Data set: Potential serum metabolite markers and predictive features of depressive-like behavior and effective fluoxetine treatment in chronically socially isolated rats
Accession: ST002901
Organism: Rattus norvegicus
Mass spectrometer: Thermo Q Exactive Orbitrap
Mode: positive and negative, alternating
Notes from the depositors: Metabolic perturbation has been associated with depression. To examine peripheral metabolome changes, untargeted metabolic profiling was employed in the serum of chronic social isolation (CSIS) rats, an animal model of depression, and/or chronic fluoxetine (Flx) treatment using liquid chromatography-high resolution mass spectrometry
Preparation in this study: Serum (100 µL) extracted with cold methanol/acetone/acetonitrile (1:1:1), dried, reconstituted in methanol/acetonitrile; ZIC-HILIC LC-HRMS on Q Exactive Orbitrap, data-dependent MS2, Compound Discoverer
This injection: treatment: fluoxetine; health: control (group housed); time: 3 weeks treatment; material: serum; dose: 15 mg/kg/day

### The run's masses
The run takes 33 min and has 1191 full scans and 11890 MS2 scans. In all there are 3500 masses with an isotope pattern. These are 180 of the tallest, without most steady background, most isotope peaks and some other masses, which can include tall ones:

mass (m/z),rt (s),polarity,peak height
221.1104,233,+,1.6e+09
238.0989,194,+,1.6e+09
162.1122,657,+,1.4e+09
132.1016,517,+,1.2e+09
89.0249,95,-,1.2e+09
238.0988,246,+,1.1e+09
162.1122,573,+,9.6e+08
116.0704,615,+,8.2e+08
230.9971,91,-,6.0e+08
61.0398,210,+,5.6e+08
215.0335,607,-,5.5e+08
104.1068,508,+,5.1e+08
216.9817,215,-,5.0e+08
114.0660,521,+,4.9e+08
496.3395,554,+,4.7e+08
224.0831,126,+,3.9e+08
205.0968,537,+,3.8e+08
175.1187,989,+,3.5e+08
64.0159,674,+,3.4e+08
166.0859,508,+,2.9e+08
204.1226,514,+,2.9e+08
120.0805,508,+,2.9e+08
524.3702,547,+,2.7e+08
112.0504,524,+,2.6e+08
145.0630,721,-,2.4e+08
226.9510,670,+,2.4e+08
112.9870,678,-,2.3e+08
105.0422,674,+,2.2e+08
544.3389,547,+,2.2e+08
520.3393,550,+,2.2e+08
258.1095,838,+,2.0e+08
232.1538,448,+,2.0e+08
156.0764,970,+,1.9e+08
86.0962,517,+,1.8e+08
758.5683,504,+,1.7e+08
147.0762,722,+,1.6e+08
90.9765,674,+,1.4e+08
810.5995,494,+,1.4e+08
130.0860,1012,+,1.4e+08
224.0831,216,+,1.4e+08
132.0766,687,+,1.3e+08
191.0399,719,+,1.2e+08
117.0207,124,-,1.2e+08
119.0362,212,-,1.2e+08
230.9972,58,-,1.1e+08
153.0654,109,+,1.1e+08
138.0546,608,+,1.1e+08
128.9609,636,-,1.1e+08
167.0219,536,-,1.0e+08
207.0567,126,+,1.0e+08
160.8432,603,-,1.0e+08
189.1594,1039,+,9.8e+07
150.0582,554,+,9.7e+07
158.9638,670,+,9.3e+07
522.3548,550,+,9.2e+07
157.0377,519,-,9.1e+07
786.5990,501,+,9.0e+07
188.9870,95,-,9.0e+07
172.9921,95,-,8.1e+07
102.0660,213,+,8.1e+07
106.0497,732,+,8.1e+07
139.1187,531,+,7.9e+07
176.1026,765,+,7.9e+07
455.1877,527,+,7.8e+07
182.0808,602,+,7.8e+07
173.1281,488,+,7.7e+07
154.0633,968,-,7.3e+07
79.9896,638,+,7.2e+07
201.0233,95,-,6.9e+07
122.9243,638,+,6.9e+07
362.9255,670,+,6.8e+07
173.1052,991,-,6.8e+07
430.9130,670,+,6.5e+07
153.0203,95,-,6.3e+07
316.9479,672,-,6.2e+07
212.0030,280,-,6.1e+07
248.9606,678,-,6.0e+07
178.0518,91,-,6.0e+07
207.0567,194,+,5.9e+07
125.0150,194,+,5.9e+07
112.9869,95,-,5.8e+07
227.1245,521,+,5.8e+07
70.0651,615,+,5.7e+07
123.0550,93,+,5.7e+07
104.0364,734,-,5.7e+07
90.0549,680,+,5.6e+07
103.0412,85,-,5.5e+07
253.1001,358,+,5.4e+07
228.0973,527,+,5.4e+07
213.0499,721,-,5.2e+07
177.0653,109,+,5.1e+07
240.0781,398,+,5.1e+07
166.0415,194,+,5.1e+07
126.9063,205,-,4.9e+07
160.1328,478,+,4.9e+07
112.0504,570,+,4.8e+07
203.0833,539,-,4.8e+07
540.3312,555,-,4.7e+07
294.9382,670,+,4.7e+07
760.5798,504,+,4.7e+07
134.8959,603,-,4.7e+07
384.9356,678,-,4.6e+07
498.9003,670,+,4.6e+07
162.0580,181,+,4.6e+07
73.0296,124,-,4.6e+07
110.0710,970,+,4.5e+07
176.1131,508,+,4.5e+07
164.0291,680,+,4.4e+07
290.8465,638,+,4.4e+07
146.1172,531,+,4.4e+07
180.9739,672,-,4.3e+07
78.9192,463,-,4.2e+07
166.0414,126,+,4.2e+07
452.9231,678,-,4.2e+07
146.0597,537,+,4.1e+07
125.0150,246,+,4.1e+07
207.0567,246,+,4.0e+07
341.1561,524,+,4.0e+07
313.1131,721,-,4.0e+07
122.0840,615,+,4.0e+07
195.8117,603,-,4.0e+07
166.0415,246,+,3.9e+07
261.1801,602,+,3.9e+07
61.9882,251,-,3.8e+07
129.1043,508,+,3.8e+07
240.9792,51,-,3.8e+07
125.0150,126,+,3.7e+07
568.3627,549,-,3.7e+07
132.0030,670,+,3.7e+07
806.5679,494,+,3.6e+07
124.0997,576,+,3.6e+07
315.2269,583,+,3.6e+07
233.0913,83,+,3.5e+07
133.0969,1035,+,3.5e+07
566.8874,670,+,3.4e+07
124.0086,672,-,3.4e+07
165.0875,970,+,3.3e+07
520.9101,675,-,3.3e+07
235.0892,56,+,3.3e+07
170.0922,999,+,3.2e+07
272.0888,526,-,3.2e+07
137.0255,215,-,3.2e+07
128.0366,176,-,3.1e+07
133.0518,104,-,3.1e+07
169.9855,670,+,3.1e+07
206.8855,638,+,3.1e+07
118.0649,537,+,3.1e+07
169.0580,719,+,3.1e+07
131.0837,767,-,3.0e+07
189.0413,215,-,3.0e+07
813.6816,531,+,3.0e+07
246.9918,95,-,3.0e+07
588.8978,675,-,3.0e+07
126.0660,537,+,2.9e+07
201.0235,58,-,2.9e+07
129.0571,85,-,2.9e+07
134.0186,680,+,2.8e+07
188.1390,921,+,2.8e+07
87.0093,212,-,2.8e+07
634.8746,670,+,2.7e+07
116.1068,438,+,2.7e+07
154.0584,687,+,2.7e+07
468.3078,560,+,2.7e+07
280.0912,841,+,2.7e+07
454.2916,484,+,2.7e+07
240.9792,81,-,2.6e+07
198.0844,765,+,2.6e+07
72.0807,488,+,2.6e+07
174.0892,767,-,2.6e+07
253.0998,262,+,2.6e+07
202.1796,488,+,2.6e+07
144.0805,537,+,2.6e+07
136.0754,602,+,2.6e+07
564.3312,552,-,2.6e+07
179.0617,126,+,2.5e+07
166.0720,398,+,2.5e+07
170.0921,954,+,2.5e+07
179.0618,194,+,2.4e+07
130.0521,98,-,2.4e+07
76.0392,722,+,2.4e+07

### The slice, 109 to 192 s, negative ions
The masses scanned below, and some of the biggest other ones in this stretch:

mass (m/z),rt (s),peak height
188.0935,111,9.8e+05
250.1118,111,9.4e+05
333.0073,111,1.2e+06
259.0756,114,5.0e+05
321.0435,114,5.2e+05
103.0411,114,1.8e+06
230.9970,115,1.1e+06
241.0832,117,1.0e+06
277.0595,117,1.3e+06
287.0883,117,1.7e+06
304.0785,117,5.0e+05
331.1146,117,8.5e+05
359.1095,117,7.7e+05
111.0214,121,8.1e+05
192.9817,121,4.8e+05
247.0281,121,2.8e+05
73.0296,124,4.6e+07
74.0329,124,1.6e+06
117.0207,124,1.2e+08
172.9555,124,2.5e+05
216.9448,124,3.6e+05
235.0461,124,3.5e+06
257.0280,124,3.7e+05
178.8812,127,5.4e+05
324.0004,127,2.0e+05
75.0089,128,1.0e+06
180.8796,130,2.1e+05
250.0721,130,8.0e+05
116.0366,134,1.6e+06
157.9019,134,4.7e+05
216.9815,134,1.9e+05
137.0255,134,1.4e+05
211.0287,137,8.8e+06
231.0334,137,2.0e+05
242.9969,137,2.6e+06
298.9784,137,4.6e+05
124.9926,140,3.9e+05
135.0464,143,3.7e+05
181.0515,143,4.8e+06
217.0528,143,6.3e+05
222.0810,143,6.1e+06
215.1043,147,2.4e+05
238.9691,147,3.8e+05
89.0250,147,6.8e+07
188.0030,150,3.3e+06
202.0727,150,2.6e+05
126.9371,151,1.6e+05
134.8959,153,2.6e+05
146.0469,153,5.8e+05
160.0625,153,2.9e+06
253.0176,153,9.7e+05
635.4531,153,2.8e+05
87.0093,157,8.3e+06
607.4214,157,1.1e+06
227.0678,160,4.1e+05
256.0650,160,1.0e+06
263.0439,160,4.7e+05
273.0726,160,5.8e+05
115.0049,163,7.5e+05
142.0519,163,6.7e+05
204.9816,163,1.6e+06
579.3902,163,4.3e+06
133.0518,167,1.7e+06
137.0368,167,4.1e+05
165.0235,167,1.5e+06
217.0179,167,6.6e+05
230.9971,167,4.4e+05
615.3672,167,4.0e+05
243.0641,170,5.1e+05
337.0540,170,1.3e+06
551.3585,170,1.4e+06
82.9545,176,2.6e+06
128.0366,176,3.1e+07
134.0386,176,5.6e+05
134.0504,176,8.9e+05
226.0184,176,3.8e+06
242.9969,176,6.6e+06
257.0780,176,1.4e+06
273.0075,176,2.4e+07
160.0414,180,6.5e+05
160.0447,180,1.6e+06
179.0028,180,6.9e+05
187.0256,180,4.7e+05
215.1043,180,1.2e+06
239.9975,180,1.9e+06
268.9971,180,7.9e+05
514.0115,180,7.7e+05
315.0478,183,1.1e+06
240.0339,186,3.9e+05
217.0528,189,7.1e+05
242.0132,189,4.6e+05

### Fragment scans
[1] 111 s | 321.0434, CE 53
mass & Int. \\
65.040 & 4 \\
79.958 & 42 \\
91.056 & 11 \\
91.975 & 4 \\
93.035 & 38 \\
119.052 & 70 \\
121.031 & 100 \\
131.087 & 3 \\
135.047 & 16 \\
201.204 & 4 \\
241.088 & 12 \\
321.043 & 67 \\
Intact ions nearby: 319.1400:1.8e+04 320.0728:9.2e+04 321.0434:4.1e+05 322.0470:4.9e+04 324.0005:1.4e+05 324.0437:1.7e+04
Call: The ion is C15H13O6S-.

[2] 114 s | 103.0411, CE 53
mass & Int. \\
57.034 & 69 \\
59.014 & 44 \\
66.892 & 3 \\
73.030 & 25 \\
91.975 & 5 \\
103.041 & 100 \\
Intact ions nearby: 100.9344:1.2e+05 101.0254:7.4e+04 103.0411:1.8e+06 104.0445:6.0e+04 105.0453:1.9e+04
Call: No confident match or formula.

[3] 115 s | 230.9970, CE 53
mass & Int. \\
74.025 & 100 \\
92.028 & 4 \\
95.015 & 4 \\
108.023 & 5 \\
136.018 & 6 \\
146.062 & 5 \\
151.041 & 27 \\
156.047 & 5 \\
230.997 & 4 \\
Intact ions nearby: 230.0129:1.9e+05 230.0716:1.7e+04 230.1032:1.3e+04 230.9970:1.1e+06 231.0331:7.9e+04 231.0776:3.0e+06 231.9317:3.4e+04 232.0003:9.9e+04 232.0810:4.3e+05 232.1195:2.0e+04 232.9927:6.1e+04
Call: Best ion formula, uncertain: C8H7O6S-. Much of the strong signal is not assigned to this ion. The spectrum may be mixed.

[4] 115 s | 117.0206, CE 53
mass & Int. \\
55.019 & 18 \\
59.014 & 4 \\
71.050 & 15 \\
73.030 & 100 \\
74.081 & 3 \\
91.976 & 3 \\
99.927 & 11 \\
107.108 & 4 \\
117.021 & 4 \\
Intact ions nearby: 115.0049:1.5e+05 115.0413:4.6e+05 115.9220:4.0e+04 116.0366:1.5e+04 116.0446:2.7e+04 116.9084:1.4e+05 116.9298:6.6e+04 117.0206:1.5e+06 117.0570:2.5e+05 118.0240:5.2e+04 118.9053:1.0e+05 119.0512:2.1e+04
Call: Not annotated.

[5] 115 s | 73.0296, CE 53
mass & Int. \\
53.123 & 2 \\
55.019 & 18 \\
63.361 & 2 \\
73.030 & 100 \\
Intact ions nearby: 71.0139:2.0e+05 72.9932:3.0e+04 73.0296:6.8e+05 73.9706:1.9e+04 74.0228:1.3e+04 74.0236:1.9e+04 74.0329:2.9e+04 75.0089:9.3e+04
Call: Best ion formula, uncertain: C3H5O2-. A better scan would help confirm this.
Peak formulas, by exact mass:
- 55.019 C3H3O- (H2O lost)
- 73.030 C3H5O2- (precursor)
Structure candidates for C3H6O2 [M-H]-, most likely first:
- 16% propionate, CCC(=O)O
- 6% Hydroxyacetone, CC(=O)CO
- 78% other

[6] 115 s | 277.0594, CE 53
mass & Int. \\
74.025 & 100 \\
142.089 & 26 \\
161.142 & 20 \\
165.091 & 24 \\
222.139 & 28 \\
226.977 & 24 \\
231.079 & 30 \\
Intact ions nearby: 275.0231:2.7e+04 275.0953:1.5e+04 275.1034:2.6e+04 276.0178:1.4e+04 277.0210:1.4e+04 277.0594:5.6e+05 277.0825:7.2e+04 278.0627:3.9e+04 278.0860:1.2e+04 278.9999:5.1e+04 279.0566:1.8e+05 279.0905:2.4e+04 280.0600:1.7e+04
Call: Best ion formula, uncertain: C7H17O9S-. A better scan would help confirm this. Much of the strong signal is not assigned to this ion.

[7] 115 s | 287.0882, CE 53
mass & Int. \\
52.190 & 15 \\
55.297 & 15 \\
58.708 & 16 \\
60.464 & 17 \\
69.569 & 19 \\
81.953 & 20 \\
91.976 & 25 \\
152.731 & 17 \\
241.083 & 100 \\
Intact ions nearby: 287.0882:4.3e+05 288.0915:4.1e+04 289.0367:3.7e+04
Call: Best ion formula, uncertain: C11H15N2O7-.

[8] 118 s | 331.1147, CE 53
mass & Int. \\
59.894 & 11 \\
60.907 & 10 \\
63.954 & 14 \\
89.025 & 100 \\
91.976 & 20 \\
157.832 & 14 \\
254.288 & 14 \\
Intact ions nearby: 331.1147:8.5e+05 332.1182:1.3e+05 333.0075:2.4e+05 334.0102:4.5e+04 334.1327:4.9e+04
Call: Candidate ion formulas, none certain: C11H24O9P-, score 0.14; C13H19N2O8-, score 0.12.

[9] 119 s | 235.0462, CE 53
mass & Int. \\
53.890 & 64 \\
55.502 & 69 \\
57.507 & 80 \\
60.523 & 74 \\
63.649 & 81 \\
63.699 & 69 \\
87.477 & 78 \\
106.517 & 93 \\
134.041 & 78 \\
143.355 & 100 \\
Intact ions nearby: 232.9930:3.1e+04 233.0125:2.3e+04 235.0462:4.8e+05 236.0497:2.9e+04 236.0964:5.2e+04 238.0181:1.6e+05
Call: The ion is C8H11O8-. A better scan would help confirm this. Much of the strong signal is not assigned to this ion.

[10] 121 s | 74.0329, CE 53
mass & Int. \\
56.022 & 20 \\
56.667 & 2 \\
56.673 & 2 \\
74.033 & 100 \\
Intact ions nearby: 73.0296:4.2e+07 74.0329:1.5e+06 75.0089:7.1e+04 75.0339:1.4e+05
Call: Best ion formula, uncertain: C3H5O2-. The selected precursor is its M+1 isotope peak.

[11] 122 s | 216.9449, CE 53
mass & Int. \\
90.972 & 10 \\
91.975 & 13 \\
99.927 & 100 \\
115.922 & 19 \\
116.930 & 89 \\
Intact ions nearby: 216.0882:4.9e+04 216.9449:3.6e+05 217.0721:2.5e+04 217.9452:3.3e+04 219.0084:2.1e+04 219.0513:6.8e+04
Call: Likely inorganic or metal-containing ion.

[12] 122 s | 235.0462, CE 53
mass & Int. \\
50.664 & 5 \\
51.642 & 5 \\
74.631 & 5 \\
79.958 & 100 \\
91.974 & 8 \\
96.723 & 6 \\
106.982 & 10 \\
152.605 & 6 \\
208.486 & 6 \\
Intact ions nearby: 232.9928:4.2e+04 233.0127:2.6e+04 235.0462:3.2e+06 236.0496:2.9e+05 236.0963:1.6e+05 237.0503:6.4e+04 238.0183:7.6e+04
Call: The ion is C8H11O8-. A better scan would help confirm this. Much of the strong signal is not assigned to this ion.

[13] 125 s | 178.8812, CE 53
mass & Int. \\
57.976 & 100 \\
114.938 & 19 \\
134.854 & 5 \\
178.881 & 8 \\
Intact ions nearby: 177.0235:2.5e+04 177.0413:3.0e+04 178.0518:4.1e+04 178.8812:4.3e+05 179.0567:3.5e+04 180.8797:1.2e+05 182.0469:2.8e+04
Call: Likely inorganic or metal-containing ion. A better scan would help confirm this.

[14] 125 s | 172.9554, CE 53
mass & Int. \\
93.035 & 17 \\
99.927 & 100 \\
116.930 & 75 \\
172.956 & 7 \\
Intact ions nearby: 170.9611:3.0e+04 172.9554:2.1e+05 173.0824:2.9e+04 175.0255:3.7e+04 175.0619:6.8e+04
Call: Likely inorganic or metal-containing ion.

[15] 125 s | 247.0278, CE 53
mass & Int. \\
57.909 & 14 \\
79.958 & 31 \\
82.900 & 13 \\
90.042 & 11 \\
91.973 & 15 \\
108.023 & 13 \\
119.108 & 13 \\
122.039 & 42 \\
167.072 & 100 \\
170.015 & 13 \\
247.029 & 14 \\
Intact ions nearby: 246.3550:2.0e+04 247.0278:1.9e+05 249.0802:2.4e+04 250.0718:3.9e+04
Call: Mass differences fit SO3 to 167.072.

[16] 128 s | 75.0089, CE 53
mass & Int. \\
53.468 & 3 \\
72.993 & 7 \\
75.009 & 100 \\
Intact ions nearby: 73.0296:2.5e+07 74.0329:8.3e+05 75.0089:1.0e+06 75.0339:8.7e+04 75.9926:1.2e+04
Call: The ion is C2H3O3-. A better scan would help confirm this.

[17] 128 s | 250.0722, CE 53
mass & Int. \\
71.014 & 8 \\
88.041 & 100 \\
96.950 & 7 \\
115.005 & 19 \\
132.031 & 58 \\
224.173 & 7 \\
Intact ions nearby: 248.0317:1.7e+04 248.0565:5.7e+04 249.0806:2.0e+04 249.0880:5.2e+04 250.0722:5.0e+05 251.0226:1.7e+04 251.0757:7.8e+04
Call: [M-H]- of C12H13NO5, probably Phenylacetylaspartic acid, O=C(O)CC(NC(=O)Cc1ccccc1)C(=O)O. Likely class: Carboxylic acids and derivatives.
Peak formulas, by exact mass:
- 71.014 C3H3O2-
- 88.041 C3H6NO2-
- 132.031 C4H6NO4- (*NC(CC(=O)O)C(=O)O)
Structure candidates for C12H13NO5 [M-H]-, most likely first:
- 84% Phenylacetylaspartic acid, O=C(O)CC(NC(=O)Cc1ccccc1)C(=O)O
- 16% other

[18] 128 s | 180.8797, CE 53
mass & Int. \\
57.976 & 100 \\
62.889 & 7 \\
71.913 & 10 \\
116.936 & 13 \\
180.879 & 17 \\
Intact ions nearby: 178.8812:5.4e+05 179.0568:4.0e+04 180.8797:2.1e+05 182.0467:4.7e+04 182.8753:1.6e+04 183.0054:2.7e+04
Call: Likely inorganic or metal-containing ion.

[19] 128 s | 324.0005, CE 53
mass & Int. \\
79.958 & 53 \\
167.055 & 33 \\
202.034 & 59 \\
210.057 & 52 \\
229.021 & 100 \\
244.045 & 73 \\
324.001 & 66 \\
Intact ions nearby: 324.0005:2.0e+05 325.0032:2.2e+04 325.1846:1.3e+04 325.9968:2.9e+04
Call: Best ion formula, uncertain: C13H10NO5S2-.
Peak formulas, by exact mass:
- 202.034 C11H8NOS-
- 210.057 C13H8NO2-
- 229.021 C12H7NO2S-•
- 244.045 C13H10NO2S- (SO3 lost)
- 324.001 C13H10NO5S2- (precursor)

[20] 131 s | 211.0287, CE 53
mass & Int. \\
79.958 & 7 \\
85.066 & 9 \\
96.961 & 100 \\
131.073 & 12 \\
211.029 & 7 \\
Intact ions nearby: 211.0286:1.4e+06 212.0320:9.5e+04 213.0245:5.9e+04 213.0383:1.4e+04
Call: Likely inorganic or metal-containing ion.

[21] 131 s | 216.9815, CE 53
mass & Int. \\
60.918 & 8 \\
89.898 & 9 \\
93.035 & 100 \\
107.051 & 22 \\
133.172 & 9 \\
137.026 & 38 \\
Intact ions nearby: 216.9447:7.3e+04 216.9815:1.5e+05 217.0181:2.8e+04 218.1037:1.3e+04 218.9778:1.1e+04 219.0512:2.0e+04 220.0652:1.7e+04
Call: Best ion formula, uncertain: C7H5O6S-.
Peak formulas, by exact mass:
- 93.035 C6H5O-
- 137.026 C7H5O3- (SO3 lost)

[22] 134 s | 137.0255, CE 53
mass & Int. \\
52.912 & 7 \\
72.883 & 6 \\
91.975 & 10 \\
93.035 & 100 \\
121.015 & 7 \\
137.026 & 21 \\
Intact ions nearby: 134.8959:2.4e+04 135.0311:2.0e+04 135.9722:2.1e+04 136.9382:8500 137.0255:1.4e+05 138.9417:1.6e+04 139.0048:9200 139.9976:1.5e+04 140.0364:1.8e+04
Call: Mass differences fit CO2 to 93.035.

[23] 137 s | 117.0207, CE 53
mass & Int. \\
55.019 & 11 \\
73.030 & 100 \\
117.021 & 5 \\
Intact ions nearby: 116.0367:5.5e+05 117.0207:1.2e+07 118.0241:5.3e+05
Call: No annotation.

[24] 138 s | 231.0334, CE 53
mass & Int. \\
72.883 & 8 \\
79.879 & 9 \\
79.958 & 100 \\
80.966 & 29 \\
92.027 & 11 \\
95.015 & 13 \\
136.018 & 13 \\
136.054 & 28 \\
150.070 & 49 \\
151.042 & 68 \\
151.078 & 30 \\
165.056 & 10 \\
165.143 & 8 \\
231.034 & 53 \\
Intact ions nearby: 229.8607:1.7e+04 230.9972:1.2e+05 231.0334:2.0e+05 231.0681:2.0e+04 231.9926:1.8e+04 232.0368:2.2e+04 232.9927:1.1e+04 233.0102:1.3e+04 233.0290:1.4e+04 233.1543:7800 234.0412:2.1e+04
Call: Likely formula C9H12O5S ([M-H]-, ion C9H11O5S-).
Peak formulas, by exact mass:
- 80.966 HO3S-
- 92.027 C6H4O-•
- 95.015 C5H3O2-
- 136.018 C7H4O3-•
- 136.054 C8H8O2-•
- 150.070 C9H10O2-•
- 151.042 C8H7O3- (CH4O2S lost)
- 151.078 C9H11O2- (SO3 lost)
- 165.056 C9H9O3- (H2O2S lost)
- 231.034 C9H11O5S- (precursor)

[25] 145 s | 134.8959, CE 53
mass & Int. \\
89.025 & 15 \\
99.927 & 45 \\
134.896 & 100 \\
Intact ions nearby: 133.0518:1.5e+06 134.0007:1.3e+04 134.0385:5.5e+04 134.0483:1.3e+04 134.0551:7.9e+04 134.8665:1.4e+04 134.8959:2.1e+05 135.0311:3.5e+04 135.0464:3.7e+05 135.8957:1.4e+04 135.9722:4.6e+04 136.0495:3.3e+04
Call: Likely inorganic or metal-containing ion. A better scan would help confirm this. The spectrum may be mixed.

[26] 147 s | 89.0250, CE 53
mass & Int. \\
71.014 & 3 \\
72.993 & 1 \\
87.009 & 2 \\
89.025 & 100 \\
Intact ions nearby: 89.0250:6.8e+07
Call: Likely formula C3H6O3 ([M-H]-, ion C3H5O3-).
Peak formulas, by exact mass:
- 71.014 C3H3O2- (H2O lost)
- 72.993 C2HO3- (CH4 lost)
- 89.025 C3H5O3- (precursor)
Structure candidates for C3H6O3 [M-H]-, most likely first:
- 12% Lactic acid, CC(O)C(=O)O
- 8% 1,1-dihydroxypropan-2-one, CC(=O)C(O)O
- 6% Dihydroxyacetone, O=C(CO)CO
- 5% prop-2-ene-1,1,2-triol, C=C(O)C(O)O
- 4% 3,3-dihydroxypropanal, O=CCC(O)O
- 65% other

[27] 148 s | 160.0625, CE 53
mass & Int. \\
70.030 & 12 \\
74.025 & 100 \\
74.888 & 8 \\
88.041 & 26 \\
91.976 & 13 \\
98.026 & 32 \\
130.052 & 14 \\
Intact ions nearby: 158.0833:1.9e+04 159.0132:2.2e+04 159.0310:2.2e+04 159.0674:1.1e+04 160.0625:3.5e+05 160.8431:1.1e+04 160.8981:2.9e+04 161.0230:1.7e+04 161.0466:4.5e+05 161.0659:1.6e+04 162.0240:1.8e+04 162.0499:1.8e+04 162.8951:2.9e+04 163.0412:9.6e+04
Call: Likely formula C6H11NO4 ([M-H]-, ion C6H10NO4-). Likely class: Carboxylic acids and derivatives.
Peak formulas, by exact mass:
- 70.030 C3H4NO- (C3H6O3 lost)
- 74.025 C2H4NO2- (C4H6O2 lost)
- 88.041 C3H6NO2- (C3H4O2 lost)
- 98.026 C4H4NO2- (C2H6O2 lost)
- 130.052 C5H8NO3- (CH2O lost)
Structure candidates for C6H11NO4 [M-H]-, most likely first:
- 36% N-acetyl-threonine, CC(=O)NC(C(=O)O)C(C)O
- 64% other

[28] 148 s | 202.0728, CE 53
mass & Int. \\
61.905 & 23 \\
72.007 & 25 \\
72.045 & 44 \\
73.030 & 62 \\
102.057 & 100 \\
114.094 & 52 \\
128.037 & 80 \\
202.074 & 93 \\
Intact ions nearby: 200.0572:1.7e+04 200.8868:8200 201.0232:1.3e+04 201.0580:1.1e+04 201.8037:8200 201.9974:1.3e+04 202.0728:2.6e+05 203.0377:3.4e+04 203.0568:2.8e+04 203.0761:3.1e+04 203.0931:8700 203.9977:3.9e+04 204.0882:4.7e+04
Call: Mass differences fit C5H7NO3 to 73.030.

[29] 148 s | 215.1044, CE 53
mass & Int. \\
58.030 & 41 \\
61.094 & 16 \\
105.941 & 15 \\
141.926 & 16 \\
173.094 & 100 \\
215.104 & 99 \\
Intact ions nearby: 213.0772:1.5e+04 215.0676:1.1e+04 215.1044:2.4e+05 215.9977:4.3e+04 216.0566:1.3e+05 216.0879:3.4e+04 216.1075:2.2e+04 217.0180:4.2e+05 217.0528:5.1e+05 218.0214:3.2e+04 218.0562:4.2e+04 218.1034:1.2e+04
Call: Mass differences fit C2H2O to 173.094.

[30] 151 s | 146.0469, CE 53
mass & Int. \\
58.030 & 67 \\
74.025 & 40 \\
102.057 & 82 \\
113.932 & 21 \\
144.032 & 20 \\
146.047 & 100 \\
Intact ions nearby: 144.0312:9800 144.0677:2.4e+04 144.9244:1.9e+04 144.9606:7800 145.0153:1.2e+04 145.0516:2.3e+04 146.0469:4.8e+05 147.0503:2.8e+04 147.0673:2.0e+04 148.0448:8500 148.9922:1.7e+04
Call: Mass differences fit CO2 to 102.057.

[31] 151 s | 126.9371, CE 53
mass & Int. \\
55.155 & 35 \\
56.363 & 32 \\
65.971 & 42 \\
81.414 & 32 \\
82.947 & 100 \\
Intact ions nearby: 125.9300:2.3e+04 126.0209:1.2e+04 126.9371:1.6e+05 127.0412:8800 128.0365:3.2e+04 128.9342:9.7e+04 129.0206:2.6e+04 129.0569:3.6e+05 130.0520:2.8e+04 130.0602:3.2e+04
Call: Likely inorganic or metal-containing ion.

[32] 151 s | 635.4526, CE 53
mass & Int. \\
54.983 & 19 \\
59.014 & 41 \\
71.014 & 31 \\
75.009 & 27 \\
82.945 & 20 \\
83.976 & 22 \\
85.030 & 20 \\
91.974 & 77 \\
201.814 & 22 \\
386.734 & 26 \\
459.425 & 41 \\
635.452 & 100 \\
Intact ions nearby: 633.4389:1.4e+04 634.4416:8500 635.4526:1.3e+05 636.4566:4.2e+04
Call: Likely formula C37H64O8 ([M-H]-, ion C37H63O8-). A better scan would help confirm this.
Peak formulas, by exact mass:
- 59.014 C2H3O2-
- 71.014 C3H3O2-
- 75.009 C2H3O3-
- 85.030 C4H5O2-
- 635.452 C37H63O8- (precursor)
Structure candidates for C37H64O8 [M-H]-, most likely first:
- 16% CCCCCCCCCCCCCCCCCCCCCCCCCc1cc(O)cc(OC2OC(C(=O)O)C(O)C(O)C2O)c1 (in silico)
- 84% other

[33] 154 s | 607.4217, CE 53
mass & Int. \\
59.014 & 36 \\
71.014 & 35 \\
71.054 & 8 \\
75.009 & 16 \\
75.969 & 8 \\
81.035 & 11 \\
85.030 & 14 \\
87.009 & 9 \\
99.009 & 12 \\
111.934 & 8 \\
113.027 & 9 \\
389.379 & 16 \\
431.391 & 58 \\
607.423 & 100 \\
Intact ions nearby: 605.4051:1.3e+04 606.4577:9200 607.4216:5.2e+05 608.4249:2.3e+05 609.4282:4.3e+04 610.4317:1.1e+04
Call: Likely formula C35H60O8 ([M-H]-, ion C35H59O8-).
Peak formulas, by exact mass:
- 59.014 C2H3O2-
- 71.014 C3H3O2-
- 75.009 C2H3O3-
- 81.035 C5H5O-
- 85.030 C4H5O2-
- 87.009 C3H3O3-
- 99.009 C4H3O3-
- 431.391 C29H51O2-
- 607.423 C35H59O8- (precursor)
Structure candidates for C35H60O8 [M-H]-, most likely first:
- 19% CCCCCCCCCCCCCCCCCCCCCCCc1cc(O)cc(OC2OC(C(=O)O)C(O)C(O)C2O)c1 (in silico)
- 3% CCCCCCCCCCCCCCCCCCCCCCCc1cc(O)cc(OC(=O)C2OC(O)C(O)C(O)C2O)c1 (in silico)
- 78% other

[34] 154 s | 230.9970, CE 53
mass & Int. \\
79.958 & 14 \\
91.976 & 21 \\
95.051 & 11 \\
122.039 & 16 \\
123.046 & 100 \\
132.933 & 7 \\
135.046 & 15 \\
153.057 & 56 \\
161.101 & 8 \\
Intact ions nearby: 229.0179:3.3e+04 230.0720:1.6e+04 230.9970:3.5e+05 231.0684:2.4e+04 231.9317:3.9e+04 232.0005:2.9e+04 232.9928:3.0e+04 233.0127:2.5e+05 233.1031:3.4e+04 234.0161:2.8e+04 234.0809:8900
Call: Likely formula C8H8O6S ([M-H]-, ion C8H7O6S-). A better scan would help confirm this.
Peak formulas, by exact mass:
- 95.051 C6H7O-
- 123.046 C7H7O2-
- 135.046 C8H7O2- (O4S lost)
Structure candidates for C8H8O6S [M-H]-, most likely first:
- 19% Vanillin-4-sulfate, COc1cc(C=O)ccc1OS(=O)(=O)O
- 81% other

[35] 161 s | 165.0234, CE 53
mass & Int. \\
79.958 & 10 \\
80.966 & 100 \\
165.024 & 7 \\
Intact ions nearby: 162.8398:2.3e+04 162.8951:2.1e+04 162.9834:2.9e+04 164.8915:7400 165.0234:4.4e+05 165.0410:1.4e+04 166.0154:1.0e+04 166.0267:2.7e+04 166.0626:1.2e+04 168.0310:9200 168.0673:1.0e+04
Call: Likely formula C5H10O4S ([M-H]-, ion C5H9O4S-).
Peak formulas, by exact mass:
- 80.966 HO3S- (C5H8O lost)
- 165.024 C5H9O4S- (precursor)

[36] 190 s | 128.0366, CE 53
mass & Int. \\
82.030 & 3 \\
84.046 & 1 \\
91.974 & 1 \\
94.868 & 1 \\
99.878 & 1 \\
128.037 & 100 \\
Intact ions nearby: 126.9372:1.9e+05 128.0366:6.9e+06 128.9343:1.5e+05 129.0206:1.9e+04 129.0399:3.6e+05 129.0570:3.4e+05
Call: Mass differences fit CO2 to 84.046.

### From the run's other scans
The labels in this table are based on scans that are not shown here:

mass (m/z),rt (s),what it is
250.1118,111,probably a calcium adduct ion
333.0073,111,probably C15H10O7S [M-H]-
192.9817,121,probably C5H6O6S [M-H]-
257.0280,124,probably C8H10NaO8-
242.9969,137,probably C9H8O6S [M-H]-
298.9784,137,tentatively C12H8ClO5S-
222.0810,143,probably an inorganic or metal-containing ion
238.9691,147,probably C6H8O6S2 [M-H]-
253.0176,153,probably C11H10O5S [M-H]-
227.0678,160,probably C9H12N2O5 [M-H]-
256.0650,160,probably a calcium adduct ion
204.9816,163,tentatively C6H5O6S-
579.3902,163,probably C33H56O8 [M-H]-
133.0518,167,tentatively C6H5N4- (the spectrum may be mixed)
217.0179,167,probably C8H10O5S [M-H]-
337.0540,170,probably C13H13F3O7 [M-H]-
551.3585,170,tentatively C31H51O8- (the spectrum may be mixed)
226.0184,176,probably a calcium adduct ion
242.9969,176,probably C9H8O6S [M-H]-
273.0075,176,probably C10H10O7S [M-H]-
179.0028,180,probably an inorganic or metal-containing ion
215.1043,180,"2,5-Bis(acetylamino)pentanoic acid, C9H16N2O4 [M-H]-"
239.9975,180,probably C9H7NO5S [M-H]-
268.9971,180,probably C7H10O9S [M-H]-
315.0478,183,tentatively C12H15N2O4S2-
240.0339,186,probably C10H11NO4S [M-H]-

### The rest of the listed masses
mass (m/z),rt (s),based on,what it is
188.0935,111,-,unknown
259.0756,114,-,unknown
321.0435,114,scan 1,probably C15H13O6S-
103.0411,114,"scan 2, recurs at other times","unknown (perhaps background, or a peak's tail)"
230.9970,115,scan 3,tentatively C8H7O6S- (the spectrum may be mixed)
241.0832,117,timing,probably [M-H]- of the molecule that gives 287.0883 (tentatively C10H14N2O5)
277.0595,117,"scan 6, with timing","tentatively C7H17O9S- (the spectrum may be mixed), though it may just be [M+Cl]- of the molecule that gives 287.0883 (tentatively C10H14N2O5)"
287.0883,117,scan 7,"tentatively C11H15N2O7-, which with 241.0832 and 304.0785 fits [M+HCOO]- of C10H14N2O5"
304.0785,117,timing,probably [M+NO3]- of the molecule that gives 287.0883 (tentatively C10H14N2O5)
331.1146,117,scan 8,unknown
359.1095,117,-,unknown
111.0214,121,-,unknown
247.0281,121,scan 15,unknown
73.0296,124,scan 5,tentatively C3H5O2-
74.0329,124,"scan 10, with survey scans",probably an isotope peak of 73.0296
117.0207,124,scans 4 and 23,unknown
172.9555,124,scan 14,probably an inorganic or metal-containing ion
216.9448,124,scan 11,probably an inorganic or metal-containing ion
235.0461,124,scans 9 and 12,probably C8H11O8- (the spectrum may be mixed)
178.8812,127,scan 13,probably an inorganic or metal-containing ion
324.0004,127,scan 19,tentatively C13H10NO5S2-
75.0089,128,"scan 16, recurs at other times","probably C2H3O3- (perhaps background, or a peak's tail)"
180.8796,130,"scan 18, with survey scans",probably an isotope peak of 178.8812
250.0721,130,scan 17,"likely Phenylacetylaspartic acid, C12H13NO5 [M-H]-"
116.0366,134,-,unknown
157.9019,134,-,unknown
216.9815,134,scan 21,tentatively C7H5O6S-
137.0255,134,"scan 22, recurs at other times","unknown (perhaps background, or a peak's tail)"
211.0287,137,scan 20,probably an inorganic or metal-containing ion
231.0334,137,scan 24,probably C9H12O5S [M-H]-
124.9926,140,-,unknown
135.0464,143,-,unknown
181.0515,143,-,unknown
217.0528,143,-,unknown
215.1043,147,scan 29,unknown
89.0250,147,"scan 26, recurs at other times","probably C3H6O3 [M-H]- (perhaps background, or a peak's tail)"
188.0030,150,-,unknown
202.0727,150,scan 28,unknown
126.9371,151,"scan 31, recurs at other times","probably an inorganic or metal-containing ion (perhaps background, or a peak's tail)"
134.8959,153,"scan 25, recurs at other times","probably an inorganic or metal-containing ion (perhaps background, or a peak's tail)"
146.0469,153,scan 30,unknown
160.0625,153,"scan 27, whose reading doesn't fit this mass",unknown
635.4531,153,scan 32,probably C37H64O8 [M-H]-
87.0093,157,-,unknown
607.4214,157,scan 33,probably C35H60O8 [M-H]-
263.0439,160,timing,probably [M+Cl]- of the molecule that gives 227.0678 (C9H12N2O5)
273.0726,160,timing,probably [M+HCOO]- of the molecule that gives 227.0678 (C9H12N2O5)
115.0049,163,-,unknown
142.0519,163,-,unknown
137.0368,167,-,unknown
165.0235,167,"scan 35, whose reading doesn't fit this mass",unknown
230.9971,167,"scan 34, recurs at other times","probably C8H8O6S [M-H]- (perhaps background, or a peak's tail)"
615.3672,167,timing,probably [M+Cl]- of the molecule that gives 579.3902 (C33H56O8)
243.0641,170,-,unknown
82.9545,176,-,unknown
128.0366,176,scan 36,unknown
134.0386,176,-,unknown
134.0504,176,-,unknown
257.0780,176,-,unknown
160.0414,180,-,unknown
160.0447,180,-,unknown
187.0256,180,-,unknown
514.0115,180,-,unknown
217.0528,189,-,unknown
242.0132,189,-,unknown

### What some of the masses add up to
- At 117 s, 3 masses probably come from one molecule, C10H14N2O5: 287.0883 [M+HCOO]-, 241.0832 [M-H]- and 304.0785 [M+NO3]-.
- At 160 s, 3 masses probably come from one molecule, C9H12N2O5: 227.0678 [M-H]-, 273.0726 [M+HCOO]- and 263.0439 [M+Cl]-.
- At 163 s, 2 masses probably come from one molecule, C33H56O8: 579.3902 [M-H]- and 615.3672 [M+Cl]-.